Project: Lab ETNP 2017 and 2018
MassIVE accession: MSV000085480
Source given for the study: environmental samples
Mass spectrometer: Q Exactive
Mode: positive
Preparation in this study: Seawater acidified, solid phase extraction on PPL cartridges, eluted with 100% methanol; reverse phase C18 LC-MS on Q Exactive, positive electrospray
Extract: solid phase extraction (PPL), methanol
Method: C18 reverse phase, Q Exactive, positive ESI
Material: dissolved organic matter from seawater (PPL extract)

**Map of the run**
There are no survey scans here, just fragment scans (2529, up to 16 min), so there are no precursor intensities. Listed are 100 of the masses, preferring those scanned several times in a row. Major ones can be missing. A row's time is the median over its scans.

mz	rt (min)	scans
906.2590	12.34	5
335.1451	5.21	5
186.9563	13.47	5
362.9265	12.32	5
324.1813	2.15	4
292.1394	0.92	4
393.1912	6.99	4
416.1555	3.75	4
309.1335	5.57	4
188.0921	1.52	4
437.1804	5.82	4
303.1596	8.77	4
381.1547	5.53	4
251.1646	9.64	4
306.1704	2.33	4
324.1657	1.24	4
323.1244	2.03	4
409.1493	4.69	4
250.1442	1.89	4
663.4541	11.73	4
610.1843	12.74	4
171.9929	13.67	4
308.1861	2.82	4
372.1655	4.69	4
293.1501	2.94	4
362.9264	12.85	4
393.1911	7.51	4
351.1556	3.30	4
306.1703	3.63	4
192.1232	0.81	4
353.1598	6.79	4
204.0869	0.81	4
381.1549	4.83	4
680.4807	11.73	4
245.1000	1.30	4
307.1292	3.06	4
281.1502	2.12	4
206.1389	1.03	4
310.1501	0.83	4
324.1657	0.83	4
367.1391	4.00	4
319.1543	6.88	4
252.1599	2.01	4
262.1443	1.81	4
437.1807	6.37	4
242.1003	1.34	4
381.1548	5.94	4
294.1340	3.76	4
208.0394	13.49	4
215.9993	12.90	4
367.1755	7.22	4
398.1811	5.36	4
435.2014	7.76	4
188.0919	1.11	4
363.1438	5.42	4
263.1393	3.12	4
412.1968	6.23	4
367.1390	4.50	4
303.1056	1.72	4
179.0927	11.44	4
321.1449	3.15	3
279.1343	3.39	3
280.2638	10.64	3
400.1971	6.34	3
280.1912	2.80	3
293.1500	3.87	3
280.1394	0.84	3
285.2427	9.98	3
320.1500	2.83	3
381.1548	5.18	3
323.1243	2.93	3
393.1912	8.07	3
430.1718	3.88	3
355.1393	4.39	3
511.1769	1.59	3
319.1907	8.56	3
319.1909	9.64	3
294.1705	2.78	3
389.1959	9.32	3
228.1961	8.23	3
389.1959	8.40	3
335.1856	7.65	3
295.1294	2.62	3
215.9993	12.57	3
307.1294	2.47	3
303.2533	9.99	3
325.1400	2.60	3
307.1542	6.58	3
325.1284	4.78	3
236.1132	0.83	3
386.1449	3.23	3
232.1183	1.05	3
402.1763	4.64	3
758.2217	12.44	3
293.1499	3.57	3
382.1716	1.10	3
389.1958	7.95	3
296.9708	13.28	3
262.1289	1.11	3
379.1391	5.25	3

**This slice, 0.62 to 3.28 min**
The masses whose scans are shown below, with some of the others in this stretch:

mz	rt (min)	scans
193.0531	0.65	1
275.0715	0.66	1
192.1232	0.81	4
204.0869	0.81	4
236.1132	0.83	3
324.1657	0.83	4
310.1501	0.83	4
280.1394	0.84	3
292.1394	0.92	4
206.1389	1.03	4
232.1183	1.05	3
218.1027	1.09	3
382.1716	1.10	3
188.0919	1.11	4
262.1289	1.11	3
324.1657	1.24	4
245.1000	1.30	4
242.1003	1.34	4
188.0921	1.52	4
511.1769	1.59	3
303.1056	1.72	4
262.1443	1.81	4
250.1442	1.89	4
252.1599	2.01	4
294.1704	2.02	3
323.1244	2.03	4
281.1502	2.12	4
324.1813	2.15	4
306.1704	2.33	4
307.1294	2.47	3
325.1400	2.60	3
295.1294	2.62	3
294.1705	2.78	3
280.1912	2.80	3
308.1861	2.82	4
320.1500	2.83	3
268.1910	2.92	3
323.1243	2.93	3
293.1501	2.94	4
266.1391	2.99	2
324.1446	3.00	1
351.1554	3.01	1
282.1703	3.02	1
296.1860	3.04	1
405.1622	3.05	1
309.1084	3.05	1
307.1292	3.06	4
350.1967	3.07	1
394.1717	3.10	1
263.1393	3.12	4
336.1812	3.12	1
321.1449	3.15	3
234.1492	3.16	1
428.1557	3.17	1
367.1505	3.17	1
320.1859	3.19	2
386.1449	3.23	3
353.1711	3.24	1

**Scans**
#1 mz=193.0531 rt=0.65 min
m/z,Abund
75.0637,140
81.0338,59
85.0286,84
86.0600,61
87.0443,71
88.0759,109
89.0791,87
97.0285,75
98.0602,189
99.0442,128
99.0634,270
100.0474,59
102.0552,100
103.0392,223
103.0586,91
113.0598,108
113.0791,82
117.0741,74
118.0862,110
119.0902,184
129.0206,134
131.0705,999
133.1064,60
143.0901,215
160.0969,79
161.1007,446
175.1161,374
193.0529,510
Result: Fragments with one fitting formula: 131.0705 C6H11O3+, 113.0598 C6H9O2+, 103.0392 C4H7O3+, 99.0442 C5H7O2+, 87.0443 C4H7O2+, 85.0286 C4H5O2+. Formula: undetermined. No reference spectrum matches.

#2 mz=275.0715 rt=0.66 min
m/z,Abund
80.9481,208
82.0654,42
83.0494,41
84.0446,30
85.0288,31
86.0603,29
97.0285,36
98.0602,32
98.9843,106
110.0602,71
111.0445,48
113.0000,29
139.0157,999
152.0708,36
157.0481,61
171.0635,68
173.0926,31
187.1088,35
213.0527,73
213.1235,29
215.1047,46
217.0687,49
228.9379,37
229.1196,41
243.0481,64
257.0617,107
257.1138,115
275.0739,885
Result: Mass differences fit H2O to 257.0617. Fragments with one fitting formula: 110.0602 C6H8NO+. Ranked ion formulas (unconfirmed): C8H20O6PS+, score 0.13. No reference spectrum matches.

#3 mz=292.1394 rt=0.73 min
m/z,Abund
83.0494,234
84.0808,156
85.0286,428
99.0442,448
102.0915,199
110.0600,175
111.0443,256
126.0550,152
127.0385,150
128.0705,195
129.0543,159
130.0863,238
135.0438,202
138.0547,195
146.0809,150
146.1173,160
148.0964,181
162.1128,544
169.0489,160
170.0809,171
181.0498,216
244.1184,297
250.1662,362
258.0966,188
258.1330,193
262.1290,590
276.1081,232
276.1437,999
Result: Tentative composition C12H22NO7+.
Annotated peaks: 83.0494: C5H7O+ | 85.0286: C4H5O2+ | 99.0442: C5H7O2+ | 111.0443: C6H7O2+ | 127.0385: C6H7O3+ | 129.0543: C6H9O3+ | 135.0438: C8H7O2+ | 162.1128: C7H16NO3+ | 170.0809: C8H12NO3+ | 181.0498: C9H9O4+ | 244.1184: C11H18NO5+ | 258.0966: C11H16NO6+ | 262.1290: C11H20NO6+ | 276.1081: C11H18NO7+

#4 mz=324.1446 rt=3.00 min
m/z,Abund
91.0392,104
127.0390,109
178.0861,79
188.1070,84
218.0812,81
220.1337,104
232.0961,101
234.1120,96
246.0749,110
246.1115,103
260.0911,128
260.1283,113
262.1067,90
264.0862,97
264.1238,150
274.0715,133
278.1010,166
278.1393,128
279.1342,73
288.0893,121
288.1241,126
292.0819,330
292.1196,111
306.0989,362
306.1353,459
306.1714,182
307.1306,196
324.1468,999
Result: Ion C16H22NO6+, likely [M+H]+ of C16H21NO6; structure open.

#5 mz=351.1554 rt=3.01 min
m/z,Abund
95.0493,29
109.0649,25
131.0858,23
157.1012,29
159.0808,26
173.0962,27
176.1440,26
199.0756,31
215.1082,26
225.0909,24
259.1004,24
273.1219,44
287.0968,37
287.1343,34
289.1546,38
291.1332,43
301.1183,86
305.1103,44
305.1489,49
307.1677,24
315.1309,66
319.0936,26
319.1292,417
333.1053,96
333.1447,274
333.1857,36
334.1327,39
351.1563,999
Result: Tentative composition C17H23N2O6+.
Annotated peaks: 95.0493: C6H7O+ | 109.0649: C7H9O+ | 131.0858: C10H11+ | 157.1012: C12H13+ | 159.0808: C11H11O+ | 173.0962: C12H13O+ | 176.1440: C12H18N+ | 199.0756: C13H11O2+ | 225.0909: C15H13O2+ | 273.1219: C12H19NO6+• | 289.1546: C16H21N2O3+ | 301.1183: C16H17N2O4+ | 305.1489: C16H21N2O4+ | 319.1292: C16H19N2O5+ | 333.1447: C17H21N2O5+ | 351.1563: precursor

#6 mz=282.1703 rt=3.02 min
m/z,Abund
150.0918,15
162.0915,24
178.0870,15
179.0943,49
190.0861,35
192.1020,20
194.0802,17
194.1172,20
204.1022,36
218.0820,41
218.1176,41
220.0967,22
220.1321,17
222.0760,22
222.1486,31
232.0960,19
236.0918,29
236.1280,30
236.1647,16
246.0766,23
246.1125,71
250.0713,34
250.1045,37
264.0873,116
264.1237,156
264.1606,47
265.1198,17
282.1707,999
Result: Tentative composition C15H24NO4+.

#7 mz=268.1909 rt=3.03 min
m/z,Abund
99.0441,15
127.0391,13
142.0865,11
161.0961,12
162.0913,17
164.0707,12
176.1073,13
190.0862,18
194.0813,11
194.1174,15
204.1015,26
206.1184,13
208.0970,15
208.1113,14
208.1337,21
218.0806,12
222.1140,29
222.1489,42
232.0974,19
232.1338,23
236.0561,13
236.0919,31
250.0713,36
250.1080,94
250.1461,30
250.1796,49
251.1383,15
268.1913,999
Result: Tentative composition C15H26NO3+.

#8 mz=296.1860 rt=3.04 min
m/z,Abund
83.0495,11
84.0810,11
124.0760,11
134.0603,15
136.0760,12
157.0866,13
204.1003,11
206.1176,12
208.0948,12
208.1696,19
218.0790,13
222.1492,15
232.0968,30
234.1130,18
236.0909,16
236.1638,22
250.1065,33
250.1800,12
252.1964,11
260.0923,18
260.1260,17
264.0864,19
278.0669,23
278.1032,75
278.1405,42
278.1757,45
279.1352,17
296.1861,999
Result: Tentative composition C16H26NO4+.

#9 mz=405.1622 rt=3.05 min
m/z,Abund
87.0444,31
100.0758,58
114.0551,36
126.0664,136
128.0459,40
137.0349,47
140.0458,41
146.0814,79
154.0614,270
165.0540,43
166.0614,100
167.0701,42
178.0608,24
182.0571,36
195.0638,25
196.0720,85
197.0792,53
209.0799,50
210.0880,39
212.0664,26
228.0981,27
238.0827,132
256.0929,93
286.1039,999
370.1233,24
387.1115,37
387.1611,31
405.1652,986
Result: Fragments with one fitting formula: 154.0614 C6H8N3O2+, 146.0814 C6H12NO3+, 126.0664 C5H8N3O+, 100.0758 C5H10NO+. Ranked ion formulas (unconfirmed): C15H25N4O9+, score 0.40. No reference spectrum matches.

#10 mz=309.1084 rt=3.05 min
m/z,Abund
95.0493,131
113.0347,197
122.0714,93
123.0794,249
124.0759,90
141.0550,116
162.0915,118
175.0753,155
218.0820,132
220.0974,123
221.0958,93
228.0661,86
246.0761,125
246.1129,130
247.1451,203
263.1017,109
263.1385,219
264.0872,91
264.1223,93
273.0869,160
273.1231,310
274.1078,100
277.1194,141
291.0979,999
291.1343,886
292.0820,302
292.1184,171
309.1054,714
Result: Tentative composition C14H17N2O6+.
Annotated peaks: 95.0493: C6H7O+ | 113.0347: C4H5N2O2+ | 124.0759: C7H10NO+ | 141.0550: C7H9O3+ | 162.0915: C10H12NO+ | 175.0753: C11H11O2+ | 218.0820: C12H12NO3+ | 220.0974: C12H14NO3+ | 228.0661: C13H10NO3+ | 246.0761: C13H12NO4+ | 264.0872: C13H14NO5+ | 273.0869: C14H13N2O4+ | 291.0979: C14H15N2O5+ | 292.0820: C14H14NO6+ | 309.1054: precursor

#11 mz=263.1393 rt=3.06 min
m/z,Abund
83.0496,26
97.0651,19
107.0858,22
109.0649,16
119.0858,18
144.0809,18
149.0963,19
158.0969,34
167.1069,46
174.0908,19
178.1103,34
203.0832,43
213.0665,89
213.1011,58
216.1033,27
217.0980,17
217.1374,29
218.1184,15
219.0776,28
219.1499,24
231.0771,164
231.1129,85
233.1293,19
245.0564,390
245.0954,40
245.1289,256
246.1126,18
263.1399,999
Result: Ion formula C14H19N2O3+; adduct and structure open.

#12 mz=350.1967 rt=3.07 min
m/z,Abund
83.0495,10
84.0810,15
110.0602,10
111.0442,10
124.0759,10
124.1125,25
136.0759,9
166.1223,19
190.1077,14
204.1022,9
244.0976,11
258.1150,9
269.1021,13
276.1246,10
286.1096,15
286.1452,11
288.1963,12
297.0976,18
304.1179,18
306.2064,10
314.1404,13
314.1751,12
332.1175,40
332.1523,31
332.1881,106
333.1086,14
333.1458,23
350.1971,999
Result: Tentative composition C19H28NO5+.

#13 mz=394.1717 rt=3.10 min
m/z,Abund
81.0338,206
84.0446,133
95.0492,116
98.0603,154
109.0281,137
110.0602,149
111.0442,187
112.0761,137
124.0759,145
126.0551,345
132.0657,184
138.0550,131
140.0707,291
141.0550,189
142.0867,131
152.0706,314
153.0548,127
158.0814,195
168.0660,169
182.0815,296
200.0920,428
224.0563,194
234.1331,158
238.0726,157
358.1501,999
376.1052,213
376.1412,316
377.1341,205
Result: Tentative composition C16H28NO10+.
Annotated peaks: 81.0338: C5H5O+ | 84.0446: C4H6NO+ | 95.0492: C6H7O+ | 98.0603: C5H8NO+ | 109.0281: C6H5O2+ | 110.0602: C6H8NO+ | 111.0442: C6H7O2+ | 112.0761: C6H10NO+ | 124.0759: C7H10NO+ | 126.0551: C6H8NO2+ | 132.0657: C5H10NO3+ | 138.0550: C7H8NO2+ | 140.0707: C7H10NO2+ | 141.0550: C7H9O3+ | 142.0867: C7H12NO2+ | 152.0706: C8H10NO2+ | 153.0548: C8H9O3+ | 158.0814: C7H12NO3+ | 168.0660: C8H10NO3+ | 182.0815: C9H12NO3+ | 200.0920: C9H14NO4+ | 234.1331: C10H20NO5+ | 358.1501: C16H24NO8+

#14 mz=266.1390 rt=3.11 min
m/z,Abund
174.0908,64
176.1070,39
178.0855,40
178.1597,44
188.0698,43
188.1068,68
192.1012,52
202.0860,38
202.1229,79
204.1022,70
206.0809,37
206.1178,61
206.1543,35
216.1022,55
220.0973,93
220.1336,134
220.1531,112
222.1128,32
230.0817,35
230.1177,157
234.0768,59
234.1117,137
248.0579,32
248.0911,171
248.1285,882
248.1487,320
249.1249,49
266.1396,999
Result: Reads as calcium adduct ion (CaC11H25NO2Na+).

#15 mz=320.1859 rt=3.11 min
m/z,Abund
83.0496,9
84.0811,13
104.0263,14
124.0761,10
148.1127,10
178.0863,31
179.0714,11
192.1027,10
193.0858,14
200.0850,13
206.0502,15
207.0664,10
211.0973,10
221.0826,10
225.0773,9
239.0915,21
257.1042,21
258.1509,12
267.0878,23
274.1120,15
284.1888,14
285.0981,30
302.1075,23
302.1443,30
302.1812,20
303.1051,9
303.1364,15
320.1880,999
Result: Tentative composition C18H26NO4+.

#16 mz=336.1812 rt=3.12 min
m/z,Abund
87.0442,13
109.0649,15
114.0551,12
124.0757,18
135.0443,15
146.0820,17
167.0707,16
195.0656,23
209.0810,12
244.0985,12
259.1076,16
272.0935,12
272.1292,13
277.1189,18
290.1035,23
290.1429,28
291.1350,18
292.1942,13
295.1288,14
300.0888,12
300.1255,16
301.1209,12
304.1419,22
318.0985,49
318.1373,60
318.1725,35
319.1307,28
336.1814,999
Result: Tentative composition C18H26NO5+. This scan alone may not settle the call.

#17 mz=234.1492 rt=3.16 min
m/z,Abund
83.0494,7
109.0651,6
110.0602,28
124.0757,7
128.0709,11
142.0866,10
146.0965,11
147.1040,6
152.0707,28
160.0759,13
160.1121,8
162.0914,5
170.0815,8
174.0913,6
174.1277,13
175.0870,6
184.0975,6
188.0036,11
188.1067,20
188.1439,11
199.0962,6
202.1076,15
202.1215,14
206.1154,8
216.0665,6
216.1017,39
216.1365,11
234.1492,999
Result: Ion formula C14H20NO2+; adduct and structure open.
Annotated peaks: 83.0494: C5H7O+ | 109.0651: C7H9O+ | 110.0602: C6H8NO+ | 124.0757: C7H10NO+ | 128.0709: C6H10NO2+ | 142.0866: C7H12NO2+ | 146.0965: C10H12N+ | 147.1040: C10H13N+• | 152.0707: C8H10NO2+ | 160.0759: C10H10NO+ | 160.1121: C11H14N+ | 162.0914: C10H12NO+ | 174.0913: C11H12NO+ | 174.1277: C12H16N+ | 188.1067: C12H14NO+ | 188.1439: C13H18N+ | 234.1492: precursor

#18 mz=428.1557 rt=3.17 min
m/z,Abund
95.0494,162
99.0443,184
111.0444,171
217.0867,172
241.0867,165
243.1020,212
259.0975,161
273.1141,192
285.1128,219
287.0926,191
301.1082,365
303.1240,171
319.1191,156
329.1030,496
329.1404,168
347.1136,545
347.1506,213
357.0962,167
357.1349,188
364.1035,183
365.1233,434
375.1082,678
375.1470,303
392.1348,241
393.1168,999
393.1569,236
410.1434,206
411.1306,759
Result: Mass differences fit NH3 to 411.1306, 2 H2O to 392.1348. Fragments with one fitting formula: 111.0444 C6H7O2+, 99.0443 C5H7O2+, 95.0494 C6H7O+. Formula: undetermined. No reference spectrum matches.

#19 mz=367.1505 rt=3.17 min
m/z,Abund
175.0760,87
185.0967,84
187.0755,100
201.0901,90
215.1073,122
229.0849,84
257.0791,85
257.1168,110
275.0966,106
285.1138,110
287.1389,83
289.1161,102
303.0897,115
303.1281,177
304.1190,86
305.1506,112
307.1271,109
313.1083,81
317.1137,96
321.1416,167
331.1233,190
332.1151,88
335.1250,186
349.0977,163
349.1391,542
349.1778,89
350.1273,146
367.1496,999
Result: Tentative composition C17H23N2O7+. This scan alone may not settle the call.
Annotated peaks: 175.0760: C11H11O2+ | 185.0967: C13H13O+ | 187.0755: C12H11O2+ | 215.1073: C14H15O2+ | 257.1168: C16H17O3+ | 287.1389: C16H19N2O3+ | 289.1161: C12H19NO7+• | 304.1190: C16H18NO5+ | 305.1506: C16H21N2O4+ | 317.1137: C16H17N2O5+ | 335.1250: C16H19N2O6+ | 349.1391: C17H21N2O6+ | 367.1496: precursor

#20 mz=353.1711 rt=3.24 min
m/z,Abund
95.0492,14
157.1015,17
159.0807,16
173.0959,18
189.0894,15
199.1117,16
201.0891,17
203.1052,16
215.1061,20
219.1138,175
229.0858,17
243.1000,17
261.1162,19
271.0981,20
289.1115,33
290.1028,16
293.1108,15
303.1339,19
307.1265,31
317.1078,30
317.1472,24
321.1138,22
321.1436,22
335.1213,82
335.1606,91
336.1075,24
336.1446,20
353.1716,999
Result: Tentative composition C17H25N2O6+. This scan alone may not settle the call.
Annotated peaks: 95.0492: C6H7O+ | 157.1015: C12H13+ | 159.0807: C11H11O+ | 173.0959: C12H13O+ | 199.1117: C14H15O+ | 215.1061: C14H15O2+ | 219.1138: C12H15N2O2+ | 229.0858: C14H13O3+ | 290.1028: C15H16NO5+ | 303.1339: C16H19N2O4+ | 335.1606: C17H23N2O5+ | 336.1446: C17H22NO6+ | 353.1716: precursor
Ranked candidates for C17H24N2O6 [M+H]+: CCn1c(=O)c(=O)n(CC(O)C(O)C(O)CO)c2cc(C)c(C)cc21: 0.15 | COC(=O)CCN(CCOC(C)=O)c1cc(NC(C)=O)ccc1OC: 0.05 | none of these: 0.80

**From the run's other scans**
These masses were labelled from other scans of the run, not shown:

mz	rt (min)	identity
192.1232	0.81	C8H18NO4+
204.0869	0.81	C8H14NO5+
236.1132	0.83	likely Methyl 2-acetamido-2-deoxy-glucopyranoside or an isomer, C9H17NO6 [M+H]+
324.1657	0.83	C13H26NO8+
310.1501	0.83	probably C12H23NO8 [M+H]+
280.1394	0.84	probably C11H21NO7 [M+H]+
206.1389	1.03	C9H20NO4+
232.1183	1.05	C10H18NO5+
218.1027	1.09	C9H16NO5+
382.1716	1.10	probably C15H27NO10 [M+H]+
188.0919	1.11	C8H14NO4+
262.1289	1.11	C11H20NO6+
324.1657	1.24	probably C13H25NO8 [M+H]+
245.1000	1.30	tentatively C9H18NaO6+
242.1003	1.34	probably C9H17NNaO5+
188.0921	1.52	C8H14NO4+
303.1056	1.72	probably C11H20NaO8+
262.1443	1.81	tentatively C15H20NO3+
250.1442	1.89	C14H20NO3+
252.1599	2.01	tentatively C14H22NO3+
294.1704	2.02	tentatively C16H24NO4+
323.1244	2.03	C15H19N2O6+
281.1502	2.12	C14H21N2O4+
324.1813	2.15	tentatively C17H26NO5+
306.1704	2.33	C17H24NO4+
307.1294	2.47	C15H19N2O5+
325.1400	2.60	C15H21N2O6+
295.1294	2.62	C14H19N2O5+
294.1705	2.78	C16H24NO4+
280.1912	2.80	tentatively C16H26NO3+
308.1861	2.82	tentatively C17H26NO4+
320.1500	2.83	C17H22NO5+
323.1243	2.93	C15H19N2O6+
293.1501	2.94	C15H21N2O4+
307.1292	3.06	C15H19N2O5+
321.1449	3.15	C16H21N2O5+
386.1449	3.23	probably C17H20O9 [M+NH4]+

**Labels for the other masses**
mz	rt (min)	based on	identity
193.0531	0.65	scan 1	unknown
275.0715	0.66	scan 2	unknown
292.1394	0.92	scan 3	tentatively C12H22NO7+
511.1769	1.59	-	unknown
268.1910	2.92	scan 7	tentatively C15H26NO3+
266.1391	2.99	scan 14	probably a calcium adduct ion
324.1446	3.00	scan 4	probably C16H21NO6 [M+H]+
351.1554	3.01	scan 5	tentatively C17H23N2O6+
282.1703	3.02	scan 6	tentatively C15H24NO4+
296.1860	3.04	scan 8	tentatively C16H26NO4+
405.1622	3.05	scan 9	unknown
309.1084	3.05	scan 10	tentatively C14H17N2O6+
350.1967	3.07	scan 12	tentatively C19H28NO5+
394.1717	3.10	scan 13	tentatively C16H28NO10+
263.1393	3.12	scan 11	probably C14H19N2O3+
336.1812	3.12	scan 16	tentatively C18H26NO5+
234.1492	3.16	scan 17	C14H20NO2+
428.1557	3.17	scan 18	unknown
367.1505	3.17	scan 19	tentatively C17H23N2O7+
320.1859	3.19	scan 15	tentatively C18H26NO4+
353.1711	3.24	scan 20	tentatively C17H25N2O6+